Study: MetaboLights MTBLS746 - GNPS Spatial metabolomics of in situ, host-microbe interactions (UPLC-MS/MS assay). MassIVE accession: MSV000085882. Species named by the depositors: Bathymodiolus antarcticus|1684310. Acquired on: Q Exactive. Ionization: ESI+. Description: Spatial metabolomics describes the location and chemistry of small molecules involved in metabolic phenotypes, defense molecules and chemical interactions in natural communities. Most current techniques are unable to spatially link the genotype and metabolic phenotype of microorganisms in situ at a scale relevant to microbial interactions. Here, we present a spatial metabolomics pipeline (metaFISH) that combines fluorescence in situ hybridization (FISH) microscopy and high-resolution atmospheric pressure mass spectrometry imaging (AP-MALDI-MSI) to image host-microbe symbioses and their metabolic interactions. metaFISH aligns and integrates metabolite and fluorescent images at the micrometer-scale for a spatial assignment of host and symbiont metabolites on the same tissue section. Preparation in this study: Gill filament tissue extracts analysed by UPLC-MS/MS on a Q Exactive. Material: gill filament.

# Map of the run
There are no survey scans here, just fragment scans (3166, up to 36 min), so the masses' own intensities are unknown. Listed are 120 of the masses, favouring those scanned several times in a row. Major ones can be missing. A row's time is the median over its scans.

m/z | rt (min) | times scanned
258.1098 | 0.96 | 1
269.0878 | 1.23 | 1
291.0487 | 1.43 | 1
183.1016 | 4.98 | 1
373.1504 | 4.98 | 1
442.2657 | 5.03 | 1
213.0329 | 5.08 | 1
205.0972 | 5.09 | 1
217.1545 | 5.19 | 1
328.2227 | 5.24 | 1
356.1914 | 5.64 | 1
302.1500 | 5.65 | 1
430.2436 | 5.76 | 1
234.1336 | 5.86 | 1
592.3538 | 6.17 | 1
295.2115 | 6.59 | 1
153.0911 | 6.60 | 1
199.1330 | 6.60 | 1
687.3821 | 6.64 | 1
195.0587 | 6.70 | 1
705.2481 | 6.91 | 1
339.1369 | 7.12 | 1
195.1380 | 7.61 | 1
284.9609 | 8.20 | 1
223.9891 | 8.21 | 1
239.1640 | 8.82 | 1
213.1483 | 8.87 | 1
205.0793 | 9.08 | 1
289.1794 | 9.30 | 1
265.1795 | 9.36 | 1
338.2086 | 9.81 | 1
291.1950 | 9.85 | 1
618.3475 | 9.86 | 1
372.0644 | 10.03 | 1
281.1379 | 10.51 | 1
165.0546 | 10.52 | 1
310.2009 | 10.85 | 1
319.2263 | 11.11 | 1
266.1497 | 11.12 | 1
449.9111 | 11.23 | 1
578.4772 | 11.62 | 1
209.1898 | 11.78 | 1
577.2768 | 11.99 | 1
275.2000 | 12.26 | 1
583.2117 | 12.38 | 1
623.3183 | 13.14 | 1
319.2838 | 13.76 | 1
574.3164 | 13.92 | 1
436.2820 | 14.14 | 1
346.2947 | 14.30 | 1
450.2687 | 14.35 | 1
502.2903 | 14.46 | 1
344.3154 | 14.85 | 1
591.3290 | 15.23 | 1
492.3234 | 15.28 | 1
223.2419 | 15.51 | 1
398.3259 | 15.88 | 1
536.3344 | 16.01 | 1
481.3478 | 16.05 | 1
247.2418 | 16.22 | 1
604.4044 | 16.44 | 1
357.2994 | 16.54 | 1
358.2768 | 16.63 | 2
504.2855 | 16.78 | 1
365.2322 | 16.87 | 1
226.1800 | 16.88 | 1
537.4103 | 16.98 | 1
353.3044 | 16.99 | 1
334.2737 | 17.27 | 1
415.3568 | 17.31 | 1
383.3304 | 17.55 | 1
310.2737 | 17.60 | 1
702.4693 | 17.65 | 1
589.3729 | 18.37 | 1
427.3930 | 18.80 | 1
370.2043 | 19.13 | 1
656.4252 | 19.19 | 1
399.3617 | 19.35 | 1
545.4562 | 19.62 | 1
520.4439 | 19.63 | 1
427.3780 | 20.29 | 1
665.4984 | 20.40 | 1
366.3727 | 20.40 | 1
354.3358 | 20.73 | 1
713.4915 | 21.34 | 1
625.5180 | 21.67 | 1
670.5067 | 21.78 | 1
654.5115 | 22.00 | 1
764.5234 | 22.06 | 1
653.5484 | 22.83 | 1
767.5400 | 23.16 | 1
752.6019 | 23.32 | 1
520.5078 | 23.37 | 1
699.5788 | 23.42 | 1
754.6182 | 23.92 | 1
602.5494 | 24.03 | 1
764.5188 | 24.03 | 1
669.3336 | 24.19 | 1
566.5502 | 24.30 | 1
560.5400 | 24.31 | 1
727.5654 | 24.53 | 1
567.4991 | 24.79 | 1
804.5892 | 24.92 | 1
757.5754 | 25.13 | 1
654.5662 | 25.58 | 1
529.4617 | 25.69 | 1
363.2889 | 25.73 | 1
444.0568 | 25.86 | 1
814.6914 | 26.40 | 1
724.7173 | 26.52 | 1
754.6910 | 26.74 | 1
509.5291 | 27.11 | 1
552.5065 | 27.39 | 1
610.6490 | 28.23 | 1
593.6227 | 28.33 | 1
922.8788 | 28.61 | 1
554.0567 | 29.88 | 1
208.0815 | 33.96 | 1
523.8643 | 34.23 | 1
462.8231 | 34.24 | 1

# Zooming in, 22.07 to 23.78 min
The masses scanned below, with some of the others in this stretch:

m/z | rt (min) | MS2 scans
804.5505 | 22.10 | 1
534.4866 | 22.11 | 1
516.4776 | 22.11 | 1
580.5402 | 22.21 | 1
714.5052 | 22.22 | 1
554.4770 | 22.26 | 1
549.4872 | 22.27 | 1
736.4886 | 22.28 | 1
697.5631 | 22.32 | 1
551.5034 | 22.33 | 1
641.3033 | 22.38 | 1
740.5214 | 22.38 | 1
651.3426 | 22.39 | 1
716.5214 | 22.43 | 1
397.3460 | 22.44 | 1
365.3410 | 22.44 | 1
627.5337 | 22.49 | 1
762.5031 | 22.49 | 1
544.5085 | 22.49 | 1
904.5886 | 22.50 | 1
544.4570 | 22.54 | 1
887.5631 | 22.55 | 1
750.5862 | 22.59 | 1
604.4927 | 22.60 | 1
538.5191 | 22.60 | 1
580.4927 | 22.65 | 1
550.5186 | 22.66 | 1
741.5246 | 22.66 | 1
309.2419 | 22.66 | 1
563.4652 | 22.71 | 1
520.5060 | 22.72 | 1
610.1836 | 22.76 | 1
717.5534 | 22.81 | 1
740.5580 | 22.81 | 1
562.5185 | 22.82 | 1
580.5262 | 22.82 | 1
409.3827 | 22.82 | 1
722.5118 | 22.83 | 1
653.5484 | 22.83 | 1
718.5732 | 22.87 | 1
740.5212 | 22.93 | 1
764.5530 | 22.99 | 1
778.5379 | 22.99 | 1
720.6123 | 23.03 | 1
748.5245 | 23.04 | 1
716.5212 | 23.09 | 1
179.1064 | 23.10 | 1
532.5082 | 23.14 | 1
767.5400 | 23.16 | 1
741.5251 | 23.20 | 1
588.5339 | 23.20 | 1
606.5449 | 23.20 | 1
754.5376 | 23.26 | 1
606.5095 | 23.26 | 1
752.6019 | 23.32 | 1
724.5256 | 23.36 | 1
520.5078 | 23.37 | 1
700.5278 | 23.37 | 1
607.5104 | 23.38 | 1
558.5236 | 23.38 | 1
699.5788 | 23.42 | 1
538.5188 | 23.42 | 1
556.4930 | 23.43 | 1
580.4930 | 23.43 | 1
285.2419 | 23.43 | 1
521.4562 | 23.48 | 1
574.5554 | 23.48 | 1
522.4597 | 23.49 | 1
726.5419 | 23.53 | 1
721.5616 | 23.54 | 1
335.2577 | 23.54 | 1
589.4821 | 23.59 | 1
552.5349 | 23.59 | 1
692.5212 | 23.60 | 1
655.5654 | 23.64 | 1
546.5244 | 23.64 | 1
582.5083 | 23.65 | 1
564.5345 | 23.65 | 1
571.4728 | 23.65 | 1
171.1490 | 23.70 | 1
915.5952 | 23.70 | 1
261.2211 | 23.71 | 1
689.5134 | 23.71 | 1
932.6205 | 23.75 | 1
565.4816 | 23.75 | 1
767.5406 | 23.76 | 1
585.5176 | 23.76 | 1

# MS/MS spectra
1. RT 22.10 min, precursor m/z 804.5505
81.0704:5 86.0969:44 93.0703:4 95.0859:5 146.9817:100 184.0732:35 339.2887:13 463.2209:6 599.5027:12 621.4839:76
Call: Tentative composition C44H80NNaO8P+. Confidence 0.62.
Peak formulas, by exact mass:
  599.5027 = C37H68NaO4+
  339.2887 = C19H40NaO3+
  146.9817 = C2H5NaO4P+
  95.0859 = C7H11+
  93.0703 = C7H9+
  86.0969 = C5H12N+
  81.0704 = C6H9+

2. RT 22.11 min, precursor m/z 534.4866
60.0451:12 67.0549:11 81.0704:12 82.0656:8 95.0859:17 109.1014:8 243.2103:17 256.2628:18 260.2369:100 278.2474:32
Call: Tentatively the lipid Cer 34:3;O2 (C34H63NO3, [M+H]+). Confidence 0.62.
Peak formulas, by exact mass:
  260.2369 = C18H30N+
  243.2103 = C18H27+
  109.1014 = C8H13+
  95.0859 = C7H11+
  82.0656 = C5H8N+
  81.0704 = C6H9+
  67.0549 = C5H7+
  60.0451 = C2H6NO+

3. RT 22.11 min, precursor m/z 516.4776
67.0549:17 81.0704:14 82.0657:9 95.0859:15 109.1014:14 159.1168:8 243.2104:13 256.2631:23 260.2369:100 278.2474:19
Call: Appears at about the same time as scan 2, and together they fit one molecule, C34H63NO3, as [M+H]+ there and [M+H-H2O]+ here. Likely the lipid Cer 34:3;O2 (C34H63NO3, [M+H-H2O]+). Confidence 0.73.
Peak formulas, by exact mass:
  260.2369 = C18H30N+
  256.2631 = C16H34NO+
  243.2104 = C18H27+
  159.1168 = C12H15+
  109.1014 = C8H13+
  95.0859 = C7H11+
  82.0657 = C5H8N+
  81.0704 = C6H9+
  67.0549 = C5H7+

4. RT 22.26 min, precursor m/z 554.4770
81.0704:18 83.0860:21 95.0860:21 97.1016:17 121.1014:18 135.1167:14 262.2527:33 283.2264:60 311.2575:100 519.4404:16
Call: Ion formula C33H64NO5+; adduct and structure open. Confidence 1.00. Likely class: Glycerolipids.
Peak formulas, by exact mass:
  519.4404 = C33H59O4+ (loss of H2O + NH3)
  262.2527 = C18H32N+
  135.1167 = C10H15+
  121.1014 = C9H13+
  97.1016 = C7H13+
  95.0860 = C7H11+
  83.0860 = C6H11+
  81.0704 = C6H9+

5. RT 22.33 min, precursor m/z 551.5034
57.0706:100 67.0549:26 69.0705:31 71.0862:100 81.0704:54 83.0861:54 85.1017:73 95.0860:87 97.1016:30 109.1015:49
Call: Tentative composition C35H67O4+.
Peak formulas, by exact mass:
  109.1015 = C8H13+
  97.1016 = C7H13+
  95.0860 = C7H11+
  85.1017 = C6H13+
  83.0861 = C6H11+
  81.0704 = C6H9+
  71.0862 = C5H11+
  69.0705 = C5H9+
  67.0549 = C5H7+
  57.0706 = C4H9+

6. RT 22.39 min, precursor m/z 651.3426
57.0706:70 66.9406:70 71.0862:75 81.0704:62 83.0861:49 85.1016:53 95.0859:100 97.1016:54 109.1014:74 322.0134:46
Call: Low-mass fragments fit 109.1014 C8H13+, 97.1016 C7H13+, 95.0859 C7H11+, 85.1016 C6H13+, 83.0861 C6H11+, 81.0704 C6H9+, 71.0862 C5H11+. Candidate ion formulas, none certain: C40H47N2O6+ 0.16.

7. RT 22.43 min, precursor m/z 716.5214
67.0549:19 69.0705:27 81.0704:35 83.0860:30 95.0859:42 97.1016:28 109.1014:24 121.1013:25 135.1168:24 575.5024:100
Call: Ion formula C39H75NO8P+; adduct and structure open. Confidence 1.00. Likely class: Glycerophospholipids.
Peak formulas, by exact mass:
  135.1168 = C10H15+
  121.1013 = C9H13+
  109.1014 = C8H13+
  97.1016 = C7H13+
  95.0859 = C7H11+
  83.0860 = C6H11+
  81.0704 = C6H9+
  69.0705 = C5H9+
  67.0549 = C5H7+

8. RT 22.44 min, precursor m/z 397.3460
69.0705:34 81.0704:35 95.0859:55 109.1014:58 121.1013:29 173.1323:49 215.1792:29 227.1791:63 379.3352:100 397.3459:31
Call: Ion formula C28H45O+; adduct and structure open. Confidence 1.00.
Peak formulas, by exact mass:
  397.3459 = precursor
  227.1791 = C17H23+
  215.1792 = C16H23+
  173.1323 = C13H17+
  121.1013 = C9H13+
  109.1014 = C8H13+
  95.0859 = C7H11+
  81.0704 = C6H9+
  69.0705 = C5H9+

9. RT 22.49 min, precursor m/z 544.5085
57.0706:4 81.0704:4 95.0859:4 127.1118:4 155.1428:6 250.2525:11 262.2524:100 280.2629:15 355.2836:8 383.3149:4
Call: Ion formula C36H66NO2+; adduct and structure open.

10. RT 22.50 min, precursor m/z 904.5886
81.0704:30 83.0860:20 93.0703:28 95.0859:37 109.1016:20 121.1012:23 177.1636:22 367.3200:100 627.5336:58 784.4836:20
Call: Tentative composition C47H87NO13P+. Another ion of the same compound would help confirm this. Confidence 0.63.
Peak formulas, by exact mass:
  177.1636 = C13H21+
  121.1012 = C9H13+
  109.1016 = C8H13+
  95.0859 = C7H11+
  93.0703 = C7H9+
  83.0860 = C6H11+
  81.0704 = C6H9+

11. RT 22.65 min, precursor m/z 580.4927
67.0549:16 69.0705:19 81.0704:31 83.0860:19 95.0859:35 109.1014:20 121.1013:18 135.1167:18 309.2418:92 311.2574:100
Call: [M+NH4]+ of DG 16:1_16:2, C35H62O5 (rule-based lipid annotation).
Peak formulas, by exact mass:
  135.1167 = C10H15+
  121.1013 = C9H13+
  109.1014 = C8H13+
  95.0859 = C7H11+
  83.0860 = C6H11+
  81.0704 = C6H9+
  69.0705 = C5H9+
  67.0549 = C5H7+

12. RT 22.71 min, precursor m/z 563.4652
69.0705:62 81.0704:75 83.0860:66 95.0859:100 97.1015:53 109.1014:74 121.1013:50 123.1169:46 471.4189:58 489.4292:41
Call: Elutes with scan 11, and together they fit one molecule, C35H62O5, as [M+NH4]+ there and [M+H]+ here. That would make the ion C35H63O5+.
Peak formulas, by exact mass:
  123.1169 = C9H15+
  121.1013 = C9H13+
  109.1014 = C8H13+
  97.1015 = C7H13+
  95.0859 = C7H11+
  83.0860 = C6H11+
  81.0704 = C6H9+
  69.0705 = C5H9+

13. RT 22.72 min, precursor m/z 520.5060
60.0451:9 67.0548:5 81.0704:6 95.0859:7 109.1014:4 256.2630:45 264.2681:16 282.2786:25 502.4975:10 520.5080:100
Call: Precursor loses H2O to 502.4975. Low-mass fragments fit 109.1014 C8H13+, 95.0859 C7H11+, 81.0704 C6H9+, 67.0548 C5H7+.

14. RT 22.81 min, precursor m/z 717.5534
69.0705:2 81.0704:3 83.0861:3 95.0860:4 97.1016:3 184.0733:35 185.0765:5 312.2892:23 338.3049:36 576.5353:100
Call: Tentative composition C39H78N2O7P+. Confidence 0.65.
Peak formulas, by exact mass:
  576.5353 = C37H70NO3+
  184.0733 = C5H15NO4P+
  95.0860 = C7H11+

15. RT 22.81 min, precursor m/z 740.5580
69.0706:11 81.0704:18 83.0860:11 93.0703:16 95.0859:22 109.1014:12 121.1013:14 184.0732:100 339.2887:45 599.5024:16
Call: ether phosphatidylcholine; PC O-34:4; C42H78NO7P; [M+H]+.
Peak formulas, by exact mass:
  184.0732 = C5H15NO4P+
  121.1013 = C9H13+
  109.1014 = C8H13+
  95.0859 = C7H11+
  93.0703 = C7H9+
  83.0860 = C6H11+
  81.0704 = C6H9+
  69.0706 = C5H9+

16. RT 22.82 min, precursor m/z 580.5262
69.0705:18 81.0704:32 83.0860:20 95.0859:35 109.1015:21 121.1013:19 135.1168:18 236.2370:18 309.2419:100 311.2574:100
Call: Low-mass fragments fit 135.1168 C10H15+, 121.1013 C9H13+, 109.1015 C8H13+, 95.0859 C7H11+, 83.0860 C6H11+, 81.0704 C6H9+, 69.0705 C5H9+.

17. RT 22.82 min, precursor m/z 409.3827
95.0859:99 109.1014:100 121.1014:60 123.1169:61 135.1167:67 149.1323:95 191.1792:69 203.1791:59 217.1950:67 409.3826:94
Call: Ion formula C30H49+; adduct and structure open. Confidence 1.00.
Peak formulas, by exact mass:
  409.3826 = precursor
  217.1950 = C16H25+
  203.1791 = C15H23+
  191.1792 = C14H23+
  149.1323 = C11H17+
  135.1167 = C10H15+
  123.1169 = C9H15+
  121.1014 = C9H13+
  109.1014 = C8H13+
  95.0859 = C7H11+

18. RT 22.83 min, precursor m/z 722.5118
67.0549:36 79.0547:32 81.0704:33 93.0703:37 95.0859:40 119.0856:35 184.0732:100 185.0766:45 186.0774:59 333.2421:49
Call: Ion formula C41H73NO7P+; adduct and structure open. Confidence 0.99.
Peak formulas, by exact mass:
  186.0774 = C8H12NO4+
  184.0732 = C5H15NO4P+
  119.0856 = C9H11+
  95.0859 = C7H11+
  93.0703 = C7H9+
  81.0704 = C6H9+
  79.0547 = C6H7+
  67.0549 = C5H7+

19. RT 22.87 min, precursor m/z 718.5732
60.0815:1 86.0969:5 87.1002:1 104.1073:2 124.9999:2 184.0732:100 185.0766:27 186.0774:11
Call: [M+H]+ of PC O-32:1, C40H80NO7P (rule-based lipid annotation).
Peak formulas, by exact mass:
  184.0732 = C5H15NO4P+
  86.0969 = C5H12N+

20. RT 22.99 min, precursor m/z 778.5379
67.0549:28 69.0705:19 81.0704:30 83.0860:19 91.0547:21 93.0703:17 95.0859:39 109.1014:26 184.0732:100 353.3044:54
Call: Ion formula C44H77NO8P+; adduct and structure open. Confidence 0.98.
Peak formulas, by exact mass:
  184.0732 = C5H15NO4P+
  109.1014 = C8H13+
  95.0859 = C7H11+
  93.0703 = C7H9+
  91.0547 = C7H7+
  83.0860 = C6H11+
  81.0704 = C6H9+
  69.0705 = C5H9+
  67.0549 = C5H7+

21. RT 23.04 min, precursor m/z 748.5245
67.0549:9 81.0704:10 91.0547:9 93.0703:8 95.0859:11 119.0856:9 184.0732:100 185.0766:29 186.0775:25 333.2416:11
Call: Tentative composition C43H75NO7P+. Confidence 0.68.
Peak formulas, by exact mass:
  184.0732 = C5H15NO4P+
  119.0856 = C9H11+
  95.0859 = C7H11+
  93.0703 = C7H9+
  91.0547 = C7H7+
  81.0704 = C6H9+
  67.0549 = C5H7+

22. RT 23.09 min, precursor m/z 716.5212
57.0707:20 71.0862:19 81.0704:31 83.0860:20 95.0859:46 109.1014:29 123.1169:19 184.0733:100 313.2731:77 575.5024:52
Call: Ion formula C39H75NO8P+; adduct and structure open. Confidence 1.00.
Peak formulas, by exact mass:
  184.0733 = C5H15NO4P+
  123.1169 = C9H15+
  109.1014 = C8H13+
  95.0859 = C7H11+
  83.0860 = C6H11+
  81.0704 = C6H9+
  71.0862 = C5H11+
  57.0707 = C4H9+

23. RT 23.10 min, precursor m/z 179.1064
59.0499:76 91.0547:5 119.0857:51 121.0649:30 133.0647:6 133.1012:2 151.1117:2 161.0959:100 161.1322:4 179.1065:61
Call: Likely formula C11H14O2 ([M+H]+, ion C11H15O2+). Confidence 0.87.
Peak formulas, by exact mass:
  179.1065 = precursor
  161.0959 = C11H13O+ (loss of H2O)
  133.0647 = C9H9O+ (loss of C2H6O)
  121.0649 = C8H9O+ (loss of C3H6O)
  119.0857 = C9H11+ (loss of C2H4O2)
  91.0547 = C7H7+ (loss of C4H8O2)
  59.0499 = C3H7O+

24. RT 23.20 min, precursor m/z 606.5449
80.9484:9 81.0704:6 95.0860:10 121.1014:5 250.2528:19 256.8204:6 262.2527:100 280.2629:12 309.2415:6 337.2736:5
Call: Likely formula C38H71NO4 ([M+H]+, ion C38H72NO4+). Confidence 0.90.
Peak formulas, by exact mass:
  337.2736 = C21H37O3+
  262.2527 = C18H32N+
  250.2528 = C17H32N+
  121.1014 = C9H13+
  95.0860 = C7H11+
  81.0704 = C6H9+

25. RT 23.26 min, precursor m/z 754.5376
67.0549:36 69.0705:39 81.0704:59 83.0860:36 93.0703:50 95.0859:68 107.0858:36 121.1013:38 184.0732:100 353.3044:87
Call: Ion formula C42H77NO8P+; adduct and structure open. Confidence 0.98.
Peak formulas, by exact mass:
  184.0732 = C5H15NO4P+
  121.1013 = C9H13+
  107.0858 = C8H11+
  95.0859 = C7H11+
  93.0703 = C7H9+
  83.0860 = C6H11+
  81.0704 = C6H9+
  69.0705 = C5H9+
  67.0549 = C5H7+

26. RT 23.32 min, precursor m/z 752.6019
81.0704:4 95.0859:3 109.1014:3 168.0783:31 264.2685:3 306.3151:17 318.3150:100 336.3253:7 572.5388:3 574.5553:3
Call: Tentative composition C44H82NO8+.

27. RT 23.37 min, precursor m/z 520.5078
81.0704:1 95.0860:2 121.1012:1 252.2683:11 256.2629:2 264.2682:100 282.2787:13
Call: Cer 18:1;O2/16:0, C34H67NO3, [M+H-H2O]+; ceramide by its class-specific fragments.
Peak formulas, by exact mass:
  252.2683 = C17H34N+

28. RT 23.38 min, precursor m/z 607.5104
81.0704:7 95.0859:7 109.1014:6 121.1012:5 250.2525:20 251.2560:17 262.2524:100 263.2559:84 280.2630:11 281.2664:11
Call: Low-mass fragments fit 121.1012 C9H13+, 109.1014 C8H13+, 95.0859 C7H11+, 81.0704 C6H9+.

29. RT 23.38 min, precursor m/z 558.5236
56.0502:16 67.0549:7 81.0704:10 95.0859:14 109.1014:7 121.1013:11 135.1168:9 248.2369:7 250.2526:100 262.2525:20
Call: Tentative composition C37H68NO2+. Confidence 0.89.
Peak formulas, by exact mass:
  250.2526 = C17H32N+
  248.2369 = C17H30N+
  135.1168 = C10H15+
  121.1013 = C9H13+
  109.1014 = C8H13+
  95.0859 = C7H11+
  81.0704 = C6H9+
  67.0549 = C5H7+
  56.0502 = C3H6N+

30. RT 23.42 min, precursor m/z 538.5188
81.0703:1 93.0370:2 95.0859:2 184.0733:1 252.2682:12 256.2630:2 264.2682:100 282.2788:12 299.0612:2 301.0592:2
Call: Level 3: Cer 18:1;O2/16:0 | C34H67NO3 | [M+H]+.
Peak formulas, by exact mass:
  282.2788 = C18H36NO+
  252.2682 = C17H34N+

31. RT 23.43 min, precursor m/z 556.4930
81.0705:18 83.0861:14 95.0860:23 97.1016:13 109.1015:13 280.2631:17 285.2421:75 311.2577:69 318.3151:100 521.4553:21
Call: DG 14:0_16:1, C33H62O5, [M+NH4]+; diacylglycerol by its class-specific fragments.
Peak formulas, by exact mass:
  285.2421 = C17H33O3+
  109.1015 = C8H13+
  97.1016 = C7H13+
  95.0860 = C7H11+
  83.0861 = C6H11+
  81.0705 = C6H9+

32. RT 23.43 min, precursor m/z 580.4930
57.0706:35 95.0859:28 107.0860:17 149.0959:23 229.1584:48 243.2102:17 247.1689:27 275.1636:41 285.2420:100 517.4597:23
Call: Tentative composition C35H66NO5+. Confidence 0.65.
Peak formulas, by exact mass:
  247.1689 = C16H23O2+
  229.1584 = C16H21O+
  149.0959 = C10H13O+
  107.0860 = C8H11+
  95.0859 = C7H11+
  57.0706 = C4H9+

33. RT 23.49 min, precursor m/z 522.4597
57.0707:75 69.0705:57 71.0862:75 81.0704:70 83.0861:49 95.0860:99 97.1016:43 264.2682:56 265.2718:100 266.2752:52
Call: Low-mass fragments fit 97.1016 C7H13+, 95.0860 C7H11+, 83.0861 C6H11+, 81.0704 C6H9+, 71.0862 C5H11+, 69.0705 C5H9+.

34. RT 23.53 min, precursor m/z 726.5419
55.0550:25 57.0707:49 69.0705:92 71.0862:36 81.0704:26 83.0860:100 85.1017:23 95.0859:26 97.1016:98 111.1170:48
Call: Ion formula C41H77NO7P+; adduct and structure open. Confidence 0.95.
Peak formulas, by exact mass:
  111.1170 = C8H15+
  97.1016 = C7H13+
  95.0859 = C7H11+
  85.1017 = C6H13+
  83.0860 = C6H11+
  81.0704 = C6H9+
  71.0862 = C5H11+
  69.0705 = C5H9+
  57.0707 = C4H9+
  55.0550 = C4H7+

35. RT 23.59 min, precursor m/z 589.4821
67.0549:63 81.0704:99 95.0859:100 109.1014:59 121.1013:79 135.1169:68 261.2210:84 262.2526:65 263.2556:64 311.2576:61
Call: Likely formula C37H64O5 ([M+H]+, ion C37H65O5+). Confidence 0.97.
Peak formulas, by exact mass:
  261.2210 = C18H29O+
  135.1169 = C10H15+
  121.1013 = C9H13+
  109.1014 = C8H13+
  95.0859 = C7H11+
  81.0704 = C6H9+
  67.0549 = C5H7+

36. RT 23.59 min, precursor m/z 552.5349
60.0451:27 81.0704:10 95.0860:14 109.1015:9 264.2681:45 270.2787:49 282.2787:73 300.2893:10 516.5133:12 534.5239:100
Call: Level 3: Cer 18:1;O2/17:0 | C35H69NO3 | [M+H]+.
Peak formulas, by exact mass:
  109.1015 = C8H13+
  95.0860 = C7H11+
  81.0704 = C6H9+
  60.0451 = C2H6NO+

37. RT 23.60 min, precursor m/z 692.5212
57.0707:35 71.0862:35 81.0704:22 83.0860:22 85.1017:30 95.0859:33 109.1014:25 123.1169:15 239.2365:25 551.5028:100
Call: PE 32:0, C37H74NO8P, [M+H]+; phosphatidylethanolamine by its class-specific fragments.
Peak formulas, by exact mass:
  239.2365 = C16H31O+
  123.1169 = C9H15+
  109.1014 = C8H13+
  95.0859 = C7H11+
  85.1017 = C6H13+
  83.0860 = C6H11+
  81.0704 = C6H9+
  71.0862 = C5H11+
  57.0707 = C4H9+

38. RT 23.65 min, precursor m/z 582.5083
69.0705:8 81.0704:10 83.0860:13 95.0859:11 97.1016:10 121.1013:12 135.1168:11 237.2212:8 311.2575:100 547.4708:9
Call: diacylglycerol; DG 16:1_16:1; C35H64O5; [M+NH4]+.
Peak formulas, by exact mass:
  237.2212 = C16H29O+
  135.1168 = C10H15+
  121.1013 = C9H13+
  97.1016 = C7H13+
  95.0859 = C7H11+
  83.0860 = C6H11+
  81.0704 = C6H9+
  69.0705 = C5H9+

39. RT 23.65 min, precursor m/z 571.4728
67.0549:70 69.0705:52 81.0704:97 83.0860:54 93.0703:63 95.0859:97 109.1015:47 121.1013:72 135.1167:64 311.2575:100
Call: Appears at about the same time as scan 35, and the two masses fit one molecule, C37H64O5, as [M+H]+ there and [M+H-H2O]+ here. So this ion is probably C37H63O4+.
Peak formulas, by exact mass:
  135.1167 = C10H15+
  121.1013 = C9H13+
  109.1015 = C8H13+
  95.0859 = C7H11+
  93.0703 = C7H9+
  83.0860 = C6H11+
  81.0704 = C6H9+
  69.0705 = C5H9+
  67.0549 = C5H7+

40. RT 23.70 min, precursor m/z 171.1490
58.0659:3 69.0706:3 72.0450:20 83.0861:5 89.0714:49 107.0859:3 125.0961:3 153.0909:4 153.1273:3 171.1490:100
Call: [M+H]+ of C9H18N2O; a weak lead is 3-Cyclohexyl-1,1-dimethylurea, CN(C)C(=O)NC1CCCCC1 or something close to it. Confidence 0.55.
Chance of each structure for C9H18N2O [M+H]+:
  3-Cyclohexyl-1,1-dimethylurea, CN(C)C(=O)NC1CCCCC1 0.32
  not listed 0.68
Peak formulas, by exact mass:
  171.1490 = precursor
  125.0961 = C8H13O+ (loss of CH6N2)
  107.0859 = C8H11+
  89.0714 = C3H9N2O+ (loss of C6H10)
  83.0861 = C6H11+ (loss of C3H8N2O)
  72.0450 = C3H6NO+ (loss of C6H13N)
  69.0706 = C5H9+
  58.0659 = C3H8N+

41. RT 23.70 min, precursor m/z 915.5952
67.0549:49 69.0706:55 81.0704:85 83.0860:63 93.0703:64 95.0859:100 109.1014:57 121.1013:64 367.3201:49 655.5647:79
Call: Low-mass fragments fit 121.1013 C9H13+, 109.1014 C8H13+, 95.0859 C7H11+, 93.0703 C7H9+, 83.0860 C6H11+, 81.0704 C6H9+.

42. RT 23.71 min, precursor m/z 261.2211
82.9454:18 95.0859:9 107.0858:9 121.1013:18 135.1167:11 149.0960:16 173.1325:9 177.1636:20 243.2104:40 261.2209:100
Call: Tentatively the lipid FA 18:3 (C18H30O2, [M+H-H2O]+). Confidence 0.52.
Peak formulas, by exact mass:
  261.2209 = precursor
  243.2104 = C18H27+ (loss of H2O)
  177.1636 = C13H21+ (loss of C5H8O)
  173.1325 = C13H17+ (loss of C5H12O)
  149.0960 = C10H13O+
  135.1167 = C10H15+
  121.1013 = C9H13+
  107.0858 = C8H11+
  95.0859 = C7H11+

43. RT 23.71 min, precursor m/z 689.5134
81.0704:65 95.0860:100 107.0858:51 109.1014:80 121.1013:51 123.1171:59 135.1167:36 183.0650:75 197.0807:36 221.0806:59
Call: Candidate ion formulas, none certain: C45H69O5+ 0.60. If right, neutral C45H68O5, [M+H]+. Under C45H69O5+: assigned ions: 221.0806 C12H13O4+, 197.0807 C10H13O4+, 183.0650 C9H11O4+, 135.1167 C10H15+, 123.1171 C9H15+, 121.1013 C9H13+, 109.1014 C8H13+, 107.0858 C8H11+, 95.0860 C7H11+, 81.0704 C6H9+.

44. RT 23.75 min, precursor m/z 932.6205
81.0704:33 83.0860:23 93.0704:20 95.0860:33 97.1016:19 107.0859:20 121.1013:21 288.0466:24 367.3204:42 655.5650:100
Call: [M+NH4]+ of PI 40:4, C49H87O13P (rule-based lipid annotation).
Peak formulas, by exact mass:
  367.3204 = C23H43O3+
  121.1013 = C9H13+
  107.0859 = C8H11+
  97.1016 = C7H13+
  95.0860 = C7H11+
  93.0704 = C7H9+
  83.0860 = C6H11+
  81.0704 = C6H9+

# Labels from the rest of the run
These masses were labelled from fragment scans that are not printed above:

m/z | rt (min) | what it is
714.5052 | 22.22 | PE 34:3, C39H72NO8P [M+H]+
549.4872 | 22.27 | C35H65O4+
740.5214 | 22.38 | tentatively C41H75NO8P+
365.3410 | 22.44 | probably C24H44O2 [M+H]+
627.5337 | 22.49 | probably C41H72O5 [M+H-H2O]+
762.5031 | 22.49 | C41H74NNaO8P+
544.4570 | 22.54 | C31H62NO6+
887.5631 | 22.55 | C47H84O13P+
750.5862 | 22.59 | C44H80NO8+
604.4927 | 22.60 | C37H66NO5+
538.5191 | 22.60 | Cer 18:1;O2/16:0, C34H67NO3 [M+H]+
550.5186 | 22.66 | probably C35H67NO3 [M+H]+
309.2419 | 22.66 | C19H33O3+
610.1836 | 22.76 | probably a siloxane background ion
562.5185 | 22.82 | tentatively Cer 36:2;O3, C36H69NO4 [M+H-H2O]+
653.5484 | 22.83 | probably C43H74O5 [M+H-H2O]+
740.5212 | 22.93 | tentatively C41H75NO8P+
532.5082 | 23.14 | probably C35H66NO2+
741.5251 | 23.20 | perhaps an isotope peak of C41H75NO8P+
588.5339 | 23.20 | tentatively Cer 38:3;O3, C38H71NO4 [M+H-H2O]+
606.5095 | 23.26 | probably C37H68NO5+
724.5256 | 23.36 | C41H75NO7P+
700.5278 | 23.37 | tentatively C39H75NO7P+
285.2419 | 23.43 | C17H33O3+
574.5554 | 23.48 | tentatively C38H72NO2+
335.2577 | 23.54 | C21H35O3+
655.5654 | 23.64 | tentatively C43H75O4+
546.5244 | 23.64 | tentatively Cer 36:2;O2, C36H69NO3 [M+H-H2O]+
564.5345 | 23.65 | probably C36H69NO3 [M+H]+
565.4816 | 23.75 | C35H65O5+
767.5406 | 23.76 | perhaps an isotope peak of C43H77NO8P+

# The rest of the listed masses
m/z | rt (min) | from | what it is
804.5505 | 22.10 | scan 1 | tentatively C44H80NNaO8P+
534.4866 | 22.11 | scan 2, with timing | probably [M+H]+ of the molecule that gives 516.4776 (likely Cer 34:3;O2)
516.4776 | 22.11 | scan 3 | likely Cer 34:3;O2, C34H63NO3 [M+H-H2O]+
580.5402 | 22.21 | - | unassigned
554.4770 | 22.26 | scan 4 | C33H64NO5+
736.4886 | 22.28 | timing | probably [M+Na]+ of the molecule that gives 714.5052 (PE 34:3)
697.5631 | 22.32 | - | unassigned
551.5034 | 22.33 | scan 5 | tentatively C35H67O4+
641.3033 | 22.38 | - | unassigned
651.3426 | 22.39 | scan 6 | unassigned
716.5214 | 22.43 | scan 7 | C39H75NO8P+
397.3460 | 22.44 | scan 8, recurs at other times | C28H45O+ (perhaps background, or a peak's tail)
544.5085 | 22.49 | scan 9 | probably C36H66NO2+
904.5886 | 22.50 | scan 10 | tentatively C47H87NO13P+
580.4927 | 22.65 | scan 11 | DG 16:1_16:2, C35H62O5 [M+NH4]+
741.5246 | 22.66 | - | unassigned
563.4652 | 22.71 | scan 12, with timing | probably [M+H]+ of the molecule that gives 580.4927 (DG 16:1_16:2)
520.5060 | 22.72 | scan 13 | unassigned
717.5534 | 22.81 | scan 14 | tentatively C39H78N2O7P+
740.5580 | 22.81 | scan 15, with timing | PC O-34:4, C42H78NO7P [M+H]+, though it may just be [M+Na]+ of the molecule that gives 718.5732 (PC O-32:1)
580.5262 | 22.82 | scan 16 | unassigned
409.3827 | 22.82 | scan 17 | C30H49+
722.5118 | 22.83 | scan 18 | C41H73NO7P+
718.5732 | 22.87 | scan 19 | PC O-32:1, C40H80NO7P [M+H]+
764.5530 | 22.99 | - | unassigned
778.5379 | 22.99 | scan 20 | C44H77NO8P+
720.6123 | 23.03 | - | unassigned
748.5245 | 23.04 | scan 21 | tentatively C43H75NO7P+
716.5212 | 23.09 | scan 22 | C39H75NO8P+
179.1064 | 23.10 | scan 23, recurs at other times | probably C11H14O2 [M+H]+ (perhaps background, or a peak's tail)
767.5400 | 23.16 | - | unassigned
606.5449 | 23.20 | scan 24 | probably C38H71NO4 [M+H]+
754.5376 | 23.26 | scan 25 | C42H77NO8P+
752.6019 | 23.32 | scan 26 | tentatively C44H82NO8+
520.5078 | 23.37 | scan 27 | Cer 18:1;O2/16:0, C34H67NO3 [M+H-H2O]+
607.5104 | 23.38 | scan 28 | unassigned
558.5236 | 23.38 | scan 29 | tentatively C37H68NO2+
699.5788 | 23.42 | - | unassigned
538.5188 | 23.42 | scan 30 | Cer 18:1;O2/16:0, C34H67NO3 [M+H]+
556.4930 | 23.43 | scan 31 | DG 14:0_16:1, C33H62O5 [M+NH4]+
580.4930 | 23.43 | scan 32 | tentatively C35H66NO5+
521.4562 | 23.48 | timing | probably [M+H-H2O]+ of the molecule that gives 556.4930 (DG 14:0_16:1)
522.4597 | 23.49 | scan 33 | unassigned
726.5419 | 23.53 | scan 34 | C41H77NO7P+
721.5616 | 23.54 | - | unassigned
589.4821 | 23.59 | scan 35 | probably C37H64O5 [M+H]+
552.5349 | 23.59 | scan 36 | Cer 18:1;O2/17:0, C35H69NO3 [M+H]+
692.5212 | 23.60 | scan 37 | PE 32:0, C37H74NO8P [M+H]+
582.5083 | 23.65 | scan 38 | DG 16:1_16:1, C35H64O5 [M+NH4]+
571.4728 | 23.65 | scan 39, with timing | probably [M+H-H2O]+ of the molecule that gives 589.4821 (C37H64O5)
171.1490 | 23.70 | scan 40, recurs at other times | tentatively 3-Cyclohexyl-1,1-dimethylurea or an isomer, C9H18N2O [M+H]+ (perhaps background, or a peak's tail)
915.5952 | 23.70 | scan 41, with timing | probably [M+H]+ of the molecule that gives 932.6205 (PI 40:4)
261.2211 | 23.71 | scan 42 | tentatively FA 18:3, C18H30O2 [M+H-H2O]+
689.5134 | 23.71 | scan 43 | unassigned
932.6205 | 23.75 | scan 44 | PI 40:4, C49H87O13P [M+NH4]+
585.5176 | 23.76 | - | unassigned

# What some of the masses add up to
- At 22.11 min, 2 masses probably come from one molecule, likely Cer 34:3;O2 (C34H63NO3): 516.4776 [M+H-H2O]+ and 534.4866 [M+H]+.
- At 22.22 min, 2 masses probably come from one molecule, PE 34:3 (C39H72NO8P): 714.5052 [M+H]+ and 736.4886 [M+Na]+.
- At 22.65 min, 2 masses probably come from one molecule, DG 16:1_16:2 (C35H62O5): 580.4927 [M+NH4]+ and 563.4652 [M+H]+.
- At 23.43 min, 2 masses probably come from one molecule, DG 14:0_16:1 (C33H62O5): 556.4930 [M+NH4]+ and 521.4562 [M+H-H2O]+.
- At 23.59 min, 2 masses probably come from one molecule, C37H64O5: 589.4821 [M+H]+ and 571.4728 [M+H-H2O]+.
- At 23.75 min, 2 masses probably come from one molecule, PI 40:4 (C49H87O13P): 932.6205 [M+NH4]+ and 915.5952 [M+H]+.